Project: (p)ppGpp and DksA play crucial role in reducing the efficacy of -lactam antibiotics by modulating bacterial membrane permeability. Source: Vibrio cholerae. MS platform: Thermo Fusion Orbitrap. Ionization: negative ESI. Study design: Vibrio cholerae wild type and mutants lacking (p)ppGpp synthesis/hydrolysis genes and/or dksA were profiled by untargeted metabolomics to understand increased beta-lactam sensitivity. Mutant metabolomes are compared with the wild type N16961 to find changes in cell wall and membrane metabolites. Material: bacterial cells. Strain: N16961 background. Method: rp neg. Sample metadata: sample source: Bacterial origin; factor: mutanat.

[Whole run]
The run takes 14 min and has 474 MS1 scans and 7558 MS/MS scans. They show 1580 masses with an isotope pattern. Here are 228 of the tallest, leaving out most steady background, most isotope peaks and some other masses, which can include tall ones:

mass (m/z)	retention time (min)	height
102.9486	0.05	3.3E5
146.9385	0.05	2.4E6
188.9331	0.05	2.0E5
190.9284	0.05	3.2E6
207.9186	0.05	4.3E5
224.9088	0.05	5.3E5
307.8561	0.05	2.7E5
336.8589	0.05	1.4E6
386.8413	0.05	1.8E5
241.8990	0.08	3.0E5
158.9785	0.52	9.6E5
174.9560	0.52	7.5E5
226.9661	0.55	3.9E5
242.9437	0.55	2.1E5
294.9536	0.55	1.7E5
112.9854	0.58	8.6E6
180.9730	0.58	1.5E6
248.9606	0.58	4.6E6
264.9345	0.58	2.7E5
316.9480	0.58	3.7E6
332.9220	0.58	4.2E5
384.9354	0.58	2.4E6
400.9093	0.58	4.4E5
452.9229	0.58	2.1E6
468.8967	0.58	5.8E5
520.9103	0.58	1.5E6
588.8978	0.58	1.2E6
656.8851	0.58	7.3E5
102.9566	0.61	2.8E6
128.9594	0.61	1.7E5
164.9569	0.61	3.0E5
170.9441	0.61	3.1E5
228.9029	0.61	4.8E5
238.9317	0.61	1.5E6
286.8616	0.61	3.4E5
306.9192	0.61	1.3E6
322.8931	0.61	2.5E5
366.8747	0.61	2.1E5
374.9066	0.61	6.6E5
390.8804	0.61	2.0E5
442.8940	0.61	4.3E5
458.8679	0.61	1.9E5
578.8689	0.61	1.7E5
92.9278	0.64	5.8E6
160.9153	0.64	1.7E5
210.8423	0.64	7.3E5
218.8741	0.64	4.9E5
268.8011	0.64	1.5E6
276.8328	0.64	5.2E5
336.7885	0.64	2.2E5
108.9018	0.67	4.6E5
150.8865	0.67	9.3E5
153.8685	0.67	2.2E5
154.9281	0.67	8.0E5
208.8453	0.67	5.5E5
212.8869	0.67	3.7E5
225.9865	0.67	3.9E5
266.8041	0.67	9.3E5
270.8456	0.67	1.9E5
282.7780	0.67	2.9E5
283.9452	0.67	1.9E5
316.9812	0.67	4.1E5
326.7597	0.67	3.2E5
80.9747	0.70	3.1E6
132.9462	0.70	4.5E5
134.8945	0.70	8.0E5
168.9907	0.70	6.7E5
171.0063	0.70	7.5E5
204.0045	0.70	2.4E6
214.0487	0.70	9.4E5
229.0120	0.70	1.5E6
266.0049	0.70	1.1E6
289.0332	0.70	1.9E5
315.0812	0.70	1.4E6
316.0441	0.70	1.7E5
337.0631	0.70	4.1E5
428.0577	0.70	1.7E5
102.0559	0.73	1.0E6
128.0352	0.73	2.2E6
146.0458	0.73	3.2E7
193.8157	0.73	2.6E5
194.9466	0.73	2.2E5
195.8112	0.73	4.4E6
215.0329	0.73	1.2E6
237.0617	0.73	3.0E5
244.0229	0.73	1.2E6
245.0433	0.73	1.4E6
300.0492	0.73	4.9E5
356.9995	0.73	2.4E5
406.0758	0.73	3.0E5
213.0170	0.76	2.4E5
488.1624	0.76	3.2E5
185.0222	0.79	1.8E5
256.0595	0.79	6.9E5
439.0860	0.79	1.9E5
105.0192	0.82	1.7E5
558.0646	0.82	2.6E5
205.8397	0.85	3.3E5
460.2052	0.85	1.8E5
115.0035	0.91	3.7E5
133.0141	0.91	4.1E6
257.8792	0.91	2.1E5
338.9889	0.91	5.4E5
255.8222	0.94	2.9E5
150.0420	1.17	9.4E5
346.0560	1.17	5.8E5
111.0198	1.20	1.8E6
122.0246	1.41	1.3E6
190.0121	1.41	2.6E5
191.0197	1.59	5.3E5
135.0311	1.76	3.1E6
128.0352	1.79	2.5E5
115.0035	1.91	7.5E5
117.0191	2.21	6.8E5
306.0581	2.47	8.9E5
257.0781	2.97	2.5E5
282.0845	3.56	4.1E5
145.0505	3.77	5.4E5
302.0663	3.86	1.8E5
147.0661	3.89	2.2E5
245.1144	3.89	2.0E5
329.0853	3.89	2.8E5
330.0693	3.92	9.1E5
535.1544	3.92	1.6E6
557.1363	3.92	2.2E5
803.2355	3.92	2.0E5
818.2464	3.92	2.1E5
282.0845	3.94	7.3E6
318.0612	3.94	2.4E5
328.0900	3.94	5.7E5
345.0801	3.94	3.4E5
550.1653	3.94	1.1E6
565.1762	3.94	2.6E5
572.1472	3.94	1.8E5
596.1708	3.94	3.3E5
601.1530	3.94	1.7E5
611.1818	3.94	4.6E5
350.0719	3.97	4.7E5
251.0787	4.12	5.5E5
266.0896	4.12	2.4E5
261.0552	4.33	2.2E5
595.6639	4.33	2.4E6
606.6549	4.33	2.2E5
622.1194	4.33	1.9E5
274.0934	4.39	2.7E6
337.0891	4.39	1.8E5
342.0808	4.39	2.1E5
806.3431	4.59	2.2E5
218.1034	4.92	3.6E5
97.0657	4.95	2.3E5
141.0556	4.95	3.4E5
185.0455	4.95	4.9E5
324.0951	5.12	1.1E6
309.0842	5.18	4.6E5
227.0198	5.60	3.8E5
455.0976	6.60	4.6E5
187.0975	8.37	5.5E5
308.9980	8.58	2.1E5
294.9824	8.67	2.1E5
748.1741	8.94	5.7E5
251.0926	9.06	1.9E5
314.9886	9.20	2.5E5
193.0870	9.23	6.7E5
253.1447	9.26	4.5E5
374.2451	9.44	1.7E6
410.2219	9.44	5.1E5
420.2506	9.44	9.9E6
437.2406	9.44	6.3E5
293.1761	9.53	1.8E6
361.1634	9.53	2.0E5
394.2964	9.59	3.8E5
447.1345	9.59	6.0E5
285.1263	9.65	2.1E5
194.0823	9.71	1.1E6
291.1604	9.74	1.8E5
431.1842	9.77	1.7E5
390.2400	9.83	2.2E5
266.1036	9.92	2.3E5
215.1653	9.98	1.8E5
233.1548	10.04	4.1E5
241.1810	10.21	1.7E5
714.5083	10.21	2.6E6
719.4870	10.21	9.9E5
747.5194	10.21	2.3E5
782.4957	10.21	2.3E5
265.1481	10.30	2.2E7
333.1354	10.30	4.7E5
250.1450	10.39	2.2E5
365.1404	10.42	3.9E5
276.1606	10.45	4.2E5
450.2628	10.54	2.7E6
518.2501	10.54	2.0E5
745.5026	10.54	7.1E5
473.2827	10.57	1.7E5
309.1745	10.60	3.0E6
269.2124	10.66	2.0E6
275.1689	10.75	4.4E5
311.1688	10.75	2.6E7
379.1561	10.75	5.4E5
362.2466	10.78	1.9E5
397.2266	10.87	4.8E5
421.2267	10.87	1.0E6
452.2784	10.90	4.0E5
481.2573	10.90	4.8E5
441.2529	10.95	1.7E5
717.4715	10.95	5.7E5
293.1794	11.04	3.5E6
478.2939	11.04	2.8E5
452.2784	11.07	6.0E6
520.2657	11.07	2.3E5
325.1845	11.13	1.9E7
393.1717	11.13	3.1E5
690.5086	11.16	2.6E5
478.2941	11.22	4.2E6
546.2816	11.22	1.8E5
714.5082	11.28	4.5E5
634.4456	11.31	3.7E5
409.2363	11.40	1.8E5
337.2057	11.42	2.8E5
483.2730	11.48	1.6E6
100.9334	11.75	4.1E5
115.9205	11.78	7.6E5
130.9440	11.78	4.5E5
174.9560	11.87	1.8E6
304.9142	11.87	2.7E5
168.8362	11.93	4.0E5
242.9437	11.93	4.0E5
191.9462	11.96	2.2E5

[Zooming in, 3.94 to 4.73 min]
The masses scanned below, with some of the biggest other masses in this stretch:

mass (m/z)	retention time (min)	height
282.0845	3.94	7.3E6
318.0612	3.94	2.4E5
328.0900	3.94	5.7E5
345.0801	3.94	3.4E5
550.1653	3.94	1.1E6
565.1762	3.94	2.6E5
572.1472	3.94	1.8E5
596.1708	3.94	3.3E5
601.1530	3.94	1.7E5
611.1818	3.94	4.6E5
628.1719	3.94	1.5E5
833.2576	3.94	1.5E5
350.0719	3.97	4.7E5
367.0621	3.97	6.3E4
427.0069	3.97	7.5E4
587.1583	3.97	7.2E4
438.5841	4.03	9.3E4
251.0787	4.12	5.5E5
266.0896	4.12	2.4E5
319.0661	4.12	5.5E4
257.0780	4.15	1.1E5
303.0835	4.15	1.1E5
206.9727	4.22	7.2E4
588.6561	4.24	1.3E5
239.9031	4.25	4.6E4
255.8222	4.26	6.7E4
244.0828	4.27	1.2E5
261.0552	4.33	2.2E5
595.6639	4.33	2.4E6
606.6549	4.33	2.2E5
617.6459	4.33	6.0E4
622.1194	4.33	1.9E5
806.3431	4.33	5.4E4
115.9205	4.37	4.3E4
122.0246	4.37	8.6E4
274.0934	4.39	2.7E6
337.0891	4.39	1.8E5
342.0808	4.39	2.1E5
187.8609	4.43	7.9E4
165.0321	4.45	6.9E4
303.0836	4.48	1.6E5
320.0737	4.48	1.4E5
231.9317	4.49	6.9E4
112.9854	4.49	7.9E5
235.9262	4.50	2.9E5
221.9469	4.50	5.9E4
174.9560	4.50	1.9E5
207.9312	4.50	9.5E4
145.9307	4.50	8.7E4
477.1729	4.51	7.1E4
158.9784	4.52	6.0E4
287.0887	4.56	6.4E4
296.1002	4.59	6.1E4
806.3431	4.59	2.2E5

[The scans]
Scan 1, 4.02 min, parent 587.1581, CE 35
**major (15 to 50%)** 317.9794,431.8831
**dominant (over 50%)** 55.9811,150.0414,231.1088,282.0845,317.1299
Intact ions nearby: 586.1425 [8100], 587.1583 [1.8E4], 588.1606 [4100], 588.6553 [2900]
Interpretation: Ion formula C20H24N10NaO10-; adduct and structure open. Another ion of the same compound would help confirm this.

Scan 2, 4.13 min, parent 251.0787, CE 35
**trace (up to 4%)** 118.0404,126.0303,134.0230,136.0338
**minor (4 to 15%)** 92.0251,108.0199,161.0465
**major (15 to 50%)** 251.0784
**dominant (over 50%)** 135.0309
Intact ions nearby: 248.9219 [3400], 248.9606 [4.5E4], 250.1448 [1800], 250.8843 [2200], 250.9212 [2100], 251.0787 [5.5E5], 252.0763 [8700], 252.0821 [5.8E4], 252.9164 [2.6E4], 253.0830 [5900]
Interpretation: Deoxyinosine, C10H12N4O4, [M-H]-, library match (level 2). SMILES O=c1[nH]cnc2c1ncn2C1CC(O)C(CO)O1. Belongs to Nucleosides, nucleotides, and analogues > Purine nucleosides.
Peak formulas, by exact mass:
  92.0251 = C4H2N3- loss of C6H9NO4
  108.0199 = C4H2N3O- loss of C6H9NO3
  118.0404 = C6H4N3- loss of C4H7NO4
  126.0303 = C4H4N3O2- loss of C6H7NO2
  135.0309 = C5H3N4O- from *n1cnc2c(=O)[nH]cnc21
  161.0465 = C7H5N4O- loss of C3H6O3
  251.0784 = C10H11N4O4- (precursor)

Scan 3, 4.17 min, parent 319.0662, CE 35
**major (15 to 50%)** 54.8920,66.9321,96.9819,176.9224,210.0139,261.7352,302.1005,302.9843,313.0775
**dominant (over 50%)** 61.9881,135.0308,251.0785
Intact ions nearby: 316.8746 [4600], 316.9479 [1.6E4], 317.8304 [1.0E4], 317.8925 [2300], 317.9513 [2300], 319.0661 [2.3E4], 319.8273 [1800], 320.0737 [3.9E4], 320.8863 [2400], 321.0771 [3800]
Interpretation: Elutes with scan 2, and the two masses fit one molecule, C10H12N4O4, as [M-H]- there and [M-H+HCOONa]- here. That would make the ion C11H12N4NaO6-.
Peak formulas, by exact mass:
  135.0308 = C5H3N4O- loss of C6H9NaO5
  210.0139 = C5H5N3NaO5- loss of C6H7NO
  251.0785 = C10H11N4O4- loss of CHNaO2

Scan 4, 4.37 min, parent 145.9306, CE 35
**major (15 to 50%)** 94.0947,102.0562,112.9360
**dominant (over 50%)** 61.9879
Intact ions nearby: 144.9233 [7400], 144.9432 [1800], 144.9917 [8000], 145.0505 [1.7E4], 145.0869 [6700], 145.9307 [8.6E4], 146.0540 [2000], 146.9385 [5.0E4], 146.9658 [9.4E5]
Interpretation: Likely inorganic or metal-containing ion.

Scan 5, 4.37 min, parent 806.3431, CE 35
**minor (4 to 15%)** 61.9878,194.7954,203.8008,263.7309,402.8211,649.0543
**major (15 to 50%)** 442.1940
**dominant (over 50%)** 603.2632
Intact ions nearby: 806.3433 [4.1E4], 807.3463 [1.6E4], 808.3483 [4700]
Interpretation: Ion C32H52N7O17-, likely [M-H]- of C32H53N7O17; structure open. A better scan would help confirm this.
Peak formulas, by exact mass:
  442.1940 = C18H28N5O8-
  603.2632 = C24H39N6O12-
Ranked candidates for C32H53N7O17 [M-H]-:
  CC(=O)NC1C(O)OC(CO)C(O)C1OC(C)C(=O)NC(C)C(=O)NC(CCC(=O)NC(CCCC(N)C(=O)O)C(=O)NC(C)C(=O)NC(C)C(=O)O)C(=O)O 43%
  none of these 57%

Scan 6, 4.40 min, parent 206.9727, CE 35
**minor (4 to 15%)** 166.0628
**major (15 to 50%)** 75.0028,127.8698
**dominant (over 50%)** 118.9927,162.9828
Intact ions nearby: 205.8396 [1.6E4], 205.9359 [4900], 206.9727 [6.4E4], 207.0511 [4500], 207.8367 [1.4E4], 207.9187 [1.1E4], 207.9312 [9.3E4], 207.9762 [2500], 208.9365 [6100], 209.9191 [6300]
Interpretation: Likely inorganic or metal-containing ion. A better scan would help confirm this.

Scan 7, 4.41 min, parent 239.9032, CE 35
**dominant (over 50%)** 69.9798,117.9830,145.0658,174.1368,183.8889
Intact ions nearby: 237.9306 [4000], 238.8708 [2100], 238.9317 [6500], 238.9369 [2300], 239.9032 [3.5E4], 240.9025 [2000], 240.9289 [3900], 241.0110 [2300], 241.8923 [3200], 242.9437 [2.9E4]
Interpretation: Likely inorganic or metal-containing ion.

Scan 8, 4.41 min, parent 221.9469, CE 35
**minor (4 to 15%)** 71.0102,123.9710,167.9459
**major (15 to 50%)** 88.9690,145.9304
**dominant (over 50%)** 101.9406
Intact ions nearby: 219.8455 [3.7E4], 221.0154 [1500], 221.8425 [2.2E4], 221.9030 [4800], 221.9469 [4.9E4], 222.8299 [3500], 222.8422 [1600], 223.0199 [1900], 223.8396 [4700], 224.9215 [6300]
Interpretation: Likely inorganic or metal-containing ion.

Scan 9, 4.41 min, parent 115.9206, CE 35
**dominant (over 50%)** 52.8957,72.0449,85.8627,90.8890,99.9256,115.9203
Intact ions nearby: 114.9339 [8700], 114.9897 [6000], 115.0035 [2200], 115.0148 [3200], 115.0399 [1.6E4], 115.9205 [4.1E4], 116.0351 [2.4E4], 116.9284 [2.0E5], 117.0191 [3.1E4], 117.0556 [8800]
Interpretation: Likely inorganic or metal-containing ion.

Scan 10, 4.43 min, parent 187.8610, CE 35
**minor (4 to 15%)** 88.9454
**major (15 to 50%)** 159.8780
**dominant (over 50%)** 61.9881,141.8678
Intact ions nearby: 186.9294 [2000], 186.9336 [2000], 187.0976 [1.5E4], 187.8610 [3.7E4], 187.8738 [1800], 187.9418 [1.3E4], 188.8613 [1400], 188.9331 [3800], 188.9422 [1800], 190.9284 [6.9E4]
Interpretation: Likely inorganic or metal-containing ion.

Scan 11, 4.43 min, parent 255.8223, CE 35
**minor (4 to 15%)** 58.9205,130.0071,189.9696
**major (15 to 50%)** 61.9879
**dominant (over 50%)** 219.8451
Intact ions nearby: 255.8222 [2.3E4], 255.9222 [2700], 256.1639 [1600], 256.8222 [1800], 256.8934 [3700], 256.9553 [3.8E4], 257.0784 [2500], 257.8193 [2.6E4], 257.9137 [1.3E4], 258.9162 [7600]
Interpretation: Likely inorganic or metal-containing ion.

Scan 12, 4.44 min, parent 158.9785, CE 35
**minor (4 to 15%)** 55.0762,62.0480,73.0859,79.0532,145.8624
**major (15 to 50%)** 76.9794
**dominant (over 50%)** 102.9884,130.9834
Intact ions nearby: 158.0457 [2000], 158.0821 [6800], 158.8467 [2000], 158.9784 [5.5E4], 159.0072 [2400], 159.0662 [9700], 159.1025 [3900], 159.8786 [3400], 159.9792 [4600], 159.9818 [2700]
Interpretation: Probably not a sample metabolite as such: magnesium adduct ion, MgC3H3O6-. A better scan would help confirm this.

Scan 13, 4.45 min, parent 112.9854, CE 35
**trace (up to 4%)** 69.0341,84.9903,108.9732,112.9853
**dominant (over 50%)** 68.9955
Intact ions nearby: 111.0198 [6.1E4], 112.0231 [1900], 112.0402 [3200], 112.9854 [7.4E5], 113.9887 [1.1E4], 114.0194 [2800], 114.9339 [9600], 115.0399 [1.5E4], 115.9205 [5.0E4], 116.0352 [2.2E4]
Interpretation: Likely Trifluoroacetic acid, O=C(O)C(F)(F)F (C2HF3O2, [M-H]-). Class: Carboxylic acids and derivatives.
Peak formulas, by exact mass:
  68.9955 = CF3- loss of CO2
  112.9853 = C2F3O2- (precursor)
Ranked candidates for C2HF3O2 [M-H]-:
  Trifluoroacetic acid, O=C(O)C(F)(F)F 81%
  none of these 19%

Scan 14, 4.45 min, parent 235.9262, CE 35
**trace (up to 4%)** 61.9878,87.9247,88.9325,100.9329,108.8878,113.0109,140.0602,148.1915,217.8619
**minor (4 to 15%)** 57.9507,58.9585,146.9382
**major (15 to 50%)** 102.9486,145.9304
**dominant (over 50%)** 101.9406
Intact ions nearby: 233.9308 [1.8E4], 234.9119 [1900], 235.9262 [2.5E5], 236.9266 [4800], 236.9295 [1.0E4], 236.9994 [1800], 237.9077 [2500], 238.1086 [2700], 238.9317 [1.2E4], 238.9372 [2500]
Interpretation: Likely inorganic or metal-containing ion.

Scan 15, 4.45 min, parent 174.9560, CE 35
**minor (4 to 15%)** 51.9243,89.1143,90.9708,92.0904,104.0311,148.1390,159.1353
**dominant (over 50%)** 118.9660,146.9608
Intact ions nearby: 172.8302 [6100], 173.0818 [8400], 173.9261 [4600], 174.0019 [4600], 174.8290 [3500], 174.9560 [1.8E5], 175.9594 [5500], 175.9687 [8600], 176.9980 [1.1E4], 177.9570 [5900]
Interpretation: Probably not a sample metabolite as such: calcium adduct ion, CaC3H3O6-.

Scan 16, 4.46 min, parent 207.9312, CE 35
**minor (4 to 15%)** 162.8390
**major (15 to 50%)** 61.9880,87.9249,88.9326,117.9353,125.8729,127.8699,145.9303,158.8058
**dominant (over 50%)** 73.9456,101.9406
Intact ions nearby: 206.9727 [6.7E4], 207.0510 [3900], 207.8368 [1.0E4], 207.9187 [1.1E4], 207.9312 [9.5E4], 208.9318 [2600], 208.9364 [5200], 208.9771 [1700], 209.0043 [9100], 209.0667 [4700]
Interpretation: Likely inorganic or metal-containing ion.

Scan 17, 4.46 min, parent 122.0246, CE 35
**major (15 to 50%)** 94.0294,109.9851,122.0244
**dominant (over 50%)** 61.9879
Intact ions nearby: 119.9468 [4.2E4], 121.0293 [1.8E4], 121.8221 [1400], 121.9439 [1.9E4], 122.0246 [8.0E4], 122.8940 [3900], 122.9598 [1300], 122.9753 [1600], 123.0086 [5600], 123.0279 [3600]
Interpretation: Best ion formula, uncertain: C6H4NO2-. A better scan would help confirm this. Much of the strong signal is not assigned to this ion.

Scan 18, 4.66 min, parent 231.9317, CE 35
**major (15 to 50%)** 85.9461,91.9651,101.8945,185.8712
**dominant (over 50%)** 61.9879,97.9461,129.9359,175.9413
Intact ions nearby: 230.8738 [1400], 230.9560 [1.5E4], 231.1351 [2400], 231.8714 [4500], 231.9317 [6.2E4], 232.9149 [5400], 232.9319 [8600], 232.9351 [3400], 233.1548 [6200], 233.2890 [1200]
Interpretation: Likely inorganic or metal-containing ion.

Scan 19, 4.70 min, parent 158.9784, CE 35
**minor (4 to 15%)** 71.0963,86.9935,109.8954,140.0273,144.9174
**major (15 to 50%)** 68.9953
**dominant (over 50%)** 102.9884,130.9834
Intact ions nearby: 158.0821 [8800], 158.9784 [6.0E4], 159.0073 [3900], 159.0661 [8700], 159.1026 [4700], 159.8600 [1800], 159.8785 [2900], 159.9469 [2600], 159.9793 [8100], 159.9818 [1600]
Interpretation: Probably not a sample metabolite as such: magnesium adduct ion, MgC3H3O6-. A better scan would help confirm this.

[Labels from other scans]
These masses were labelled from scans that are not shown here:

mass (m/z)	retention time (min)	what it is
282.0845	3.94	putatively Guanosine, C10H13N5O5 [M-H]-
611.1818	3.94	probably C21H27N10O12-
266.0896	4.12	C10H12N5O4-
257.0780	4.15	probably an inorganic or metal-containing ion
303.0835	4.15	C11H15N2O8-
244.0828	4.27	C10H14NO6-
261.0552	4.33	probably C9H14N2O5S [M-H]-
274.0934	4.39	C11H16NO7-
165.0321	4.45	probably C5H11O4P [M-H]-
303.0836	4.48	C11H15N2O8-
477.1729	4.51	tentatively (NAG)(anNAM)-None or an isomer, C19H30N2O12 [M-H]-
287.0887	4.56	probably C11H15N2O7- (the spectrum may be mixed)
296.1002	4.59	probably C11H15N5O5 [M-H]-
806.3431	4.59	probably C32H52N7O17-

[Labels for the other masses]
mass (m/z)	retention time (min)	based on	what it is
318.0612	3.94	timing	probably [M+Cl]- of the molecule that gives 282.0845 (putatively Guanosine)
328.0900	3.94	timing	probably [M+HCOO]- of the molecule that gives 282.0845 (putatively Guanosine)
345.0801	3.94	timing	probably [M+NO3]- of the molecule that gives 282.0845 (putatively Guanosine)
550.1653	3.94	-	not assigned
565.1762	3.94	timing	probably [2M-H]- of the molecule that gives 282.0845 (putatively Guanosine)
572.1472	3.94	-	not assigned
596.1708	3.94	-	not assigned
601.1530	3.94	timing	probably [M+Cl]- of the molecule that gives 611.1818 (C20H26N10O10)
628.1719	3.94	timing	probably [M+NO3]- of the molecule that gives 611.1818 (C20H26N10O10)
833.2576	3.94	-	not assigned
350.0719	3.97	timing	probably [M-H+HCOONa]- of the molecule that gives 282.0845 (putatively Guanosine)
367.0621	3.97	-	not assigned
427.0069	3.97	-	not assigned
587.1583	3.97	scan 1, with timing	probably [2M+Na-2H]- of the molecule that gives 282.0845 (putatively Guanosine)
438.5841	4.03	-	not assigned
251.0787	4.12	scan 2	putatively Deoxyinosine, C10H12N4O4 [M-H]-
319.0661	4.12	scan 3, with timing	probably [M-H+HCOONa]- of the molecule that gives 251.0787 (putatively Deoxyinosine)
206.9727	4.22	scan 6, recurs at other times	probably an inorganic or metal-containing ion (perhaps background, or a peak's tail)
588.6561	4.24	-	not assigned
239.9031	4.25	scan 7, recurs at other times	probably an inorganic or metal-containing ion (perhaps background, or a peak's tail)
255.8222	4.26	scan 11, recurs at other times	probably an inorganic or metal-containing ion (perhaps background, or a peak's tail)
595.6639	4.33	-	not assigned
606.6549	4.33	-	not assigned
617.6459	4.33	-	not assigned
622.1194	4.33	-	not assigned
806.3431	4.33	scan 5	probably C32H53N7O17 [M-H]-
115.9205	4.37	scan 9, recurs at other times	probably an inorganic or metal-containing ion (perhaps background, or a peak's tail)
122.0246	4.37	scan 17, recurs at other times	tentatively C6H4NO2- (the spectrum may be mixed) (perhaps background, or a peak's tail)
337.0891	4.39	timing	probably [M+NO3]- of the molecule that gives 274.0934 (C11H17NO7)
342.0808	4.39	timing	probably [M-H+HCOONa]- of the molecule that gives 274.0934 (C11H17NO7)
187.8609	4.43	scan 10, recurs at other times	probably an inorganic or metal-containing ion (perhaps background, or a peak's tail)
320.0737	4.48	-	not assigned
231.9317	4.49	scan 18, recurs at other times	probably an inorganic or metal-containing ion (perhaps background, or a peak's tail)
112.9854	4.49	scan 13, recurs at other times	likely Trifluoroacetic acid, C2HF3O2 [M-H]-, usually a lab contaminant (perhaps background, or a peak's tail)
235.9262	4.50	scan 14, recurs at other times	probably an inorganic or metal-containing ion (perhaps background, or a peak's tail)
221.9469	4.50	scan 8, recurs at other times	probably an inorganic or metal-containing ion (perhaps background, or a peak's tail)
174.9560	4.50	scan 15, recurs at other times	probably a calcium adduct ion (perhaps background, or a peak's tail)
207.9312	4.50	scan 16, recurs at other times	probably an inorganic or metal-containing ion (perhaps background, or a peak's tail)
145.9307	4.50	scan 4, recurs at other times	probably an inorganic or metal-containing ion (perhaps background, or a peak's tail)
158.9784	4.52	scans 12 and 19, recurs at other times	probably a magnesium adduct ion (perhaps background, or a peak's tail)

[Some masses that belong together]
- At 3.94 min, 7 masses probably come from one molecule, putatively Guanosine (C10H13N5O5): 282.0845 [M-H]-, 328.0900 [M+HCOO]-, 318.0612 [M+Cl]-, 345.0801 [M+NO3]-, 350.0719 [M-H+HCOONa]-, 565.1762 [2M-H]- and 587.1583 [2M+Na-2H]-.
- At 3.94 min, 3 masses probably come from one molecule, C20H26N10O10: 611.1818 [M+HCOO]-, 601.1530 [M+Cl]- and 628.1719 [M+NO3]-.
- At 4.12 min, 2 masses probably come from one molecule, putatively Deoxyinosine (C10H12N4O4): 251.0787 [M-H]- and 319.0661 [M-H+HCOONa]-.
- At 4.39 min, 3 masses probably come from one molecule, C11H17NO7: 274.0934 [M-H]-, 337.0891 [M+NO3]- and 342.0808 [M-H+HCOONa]-.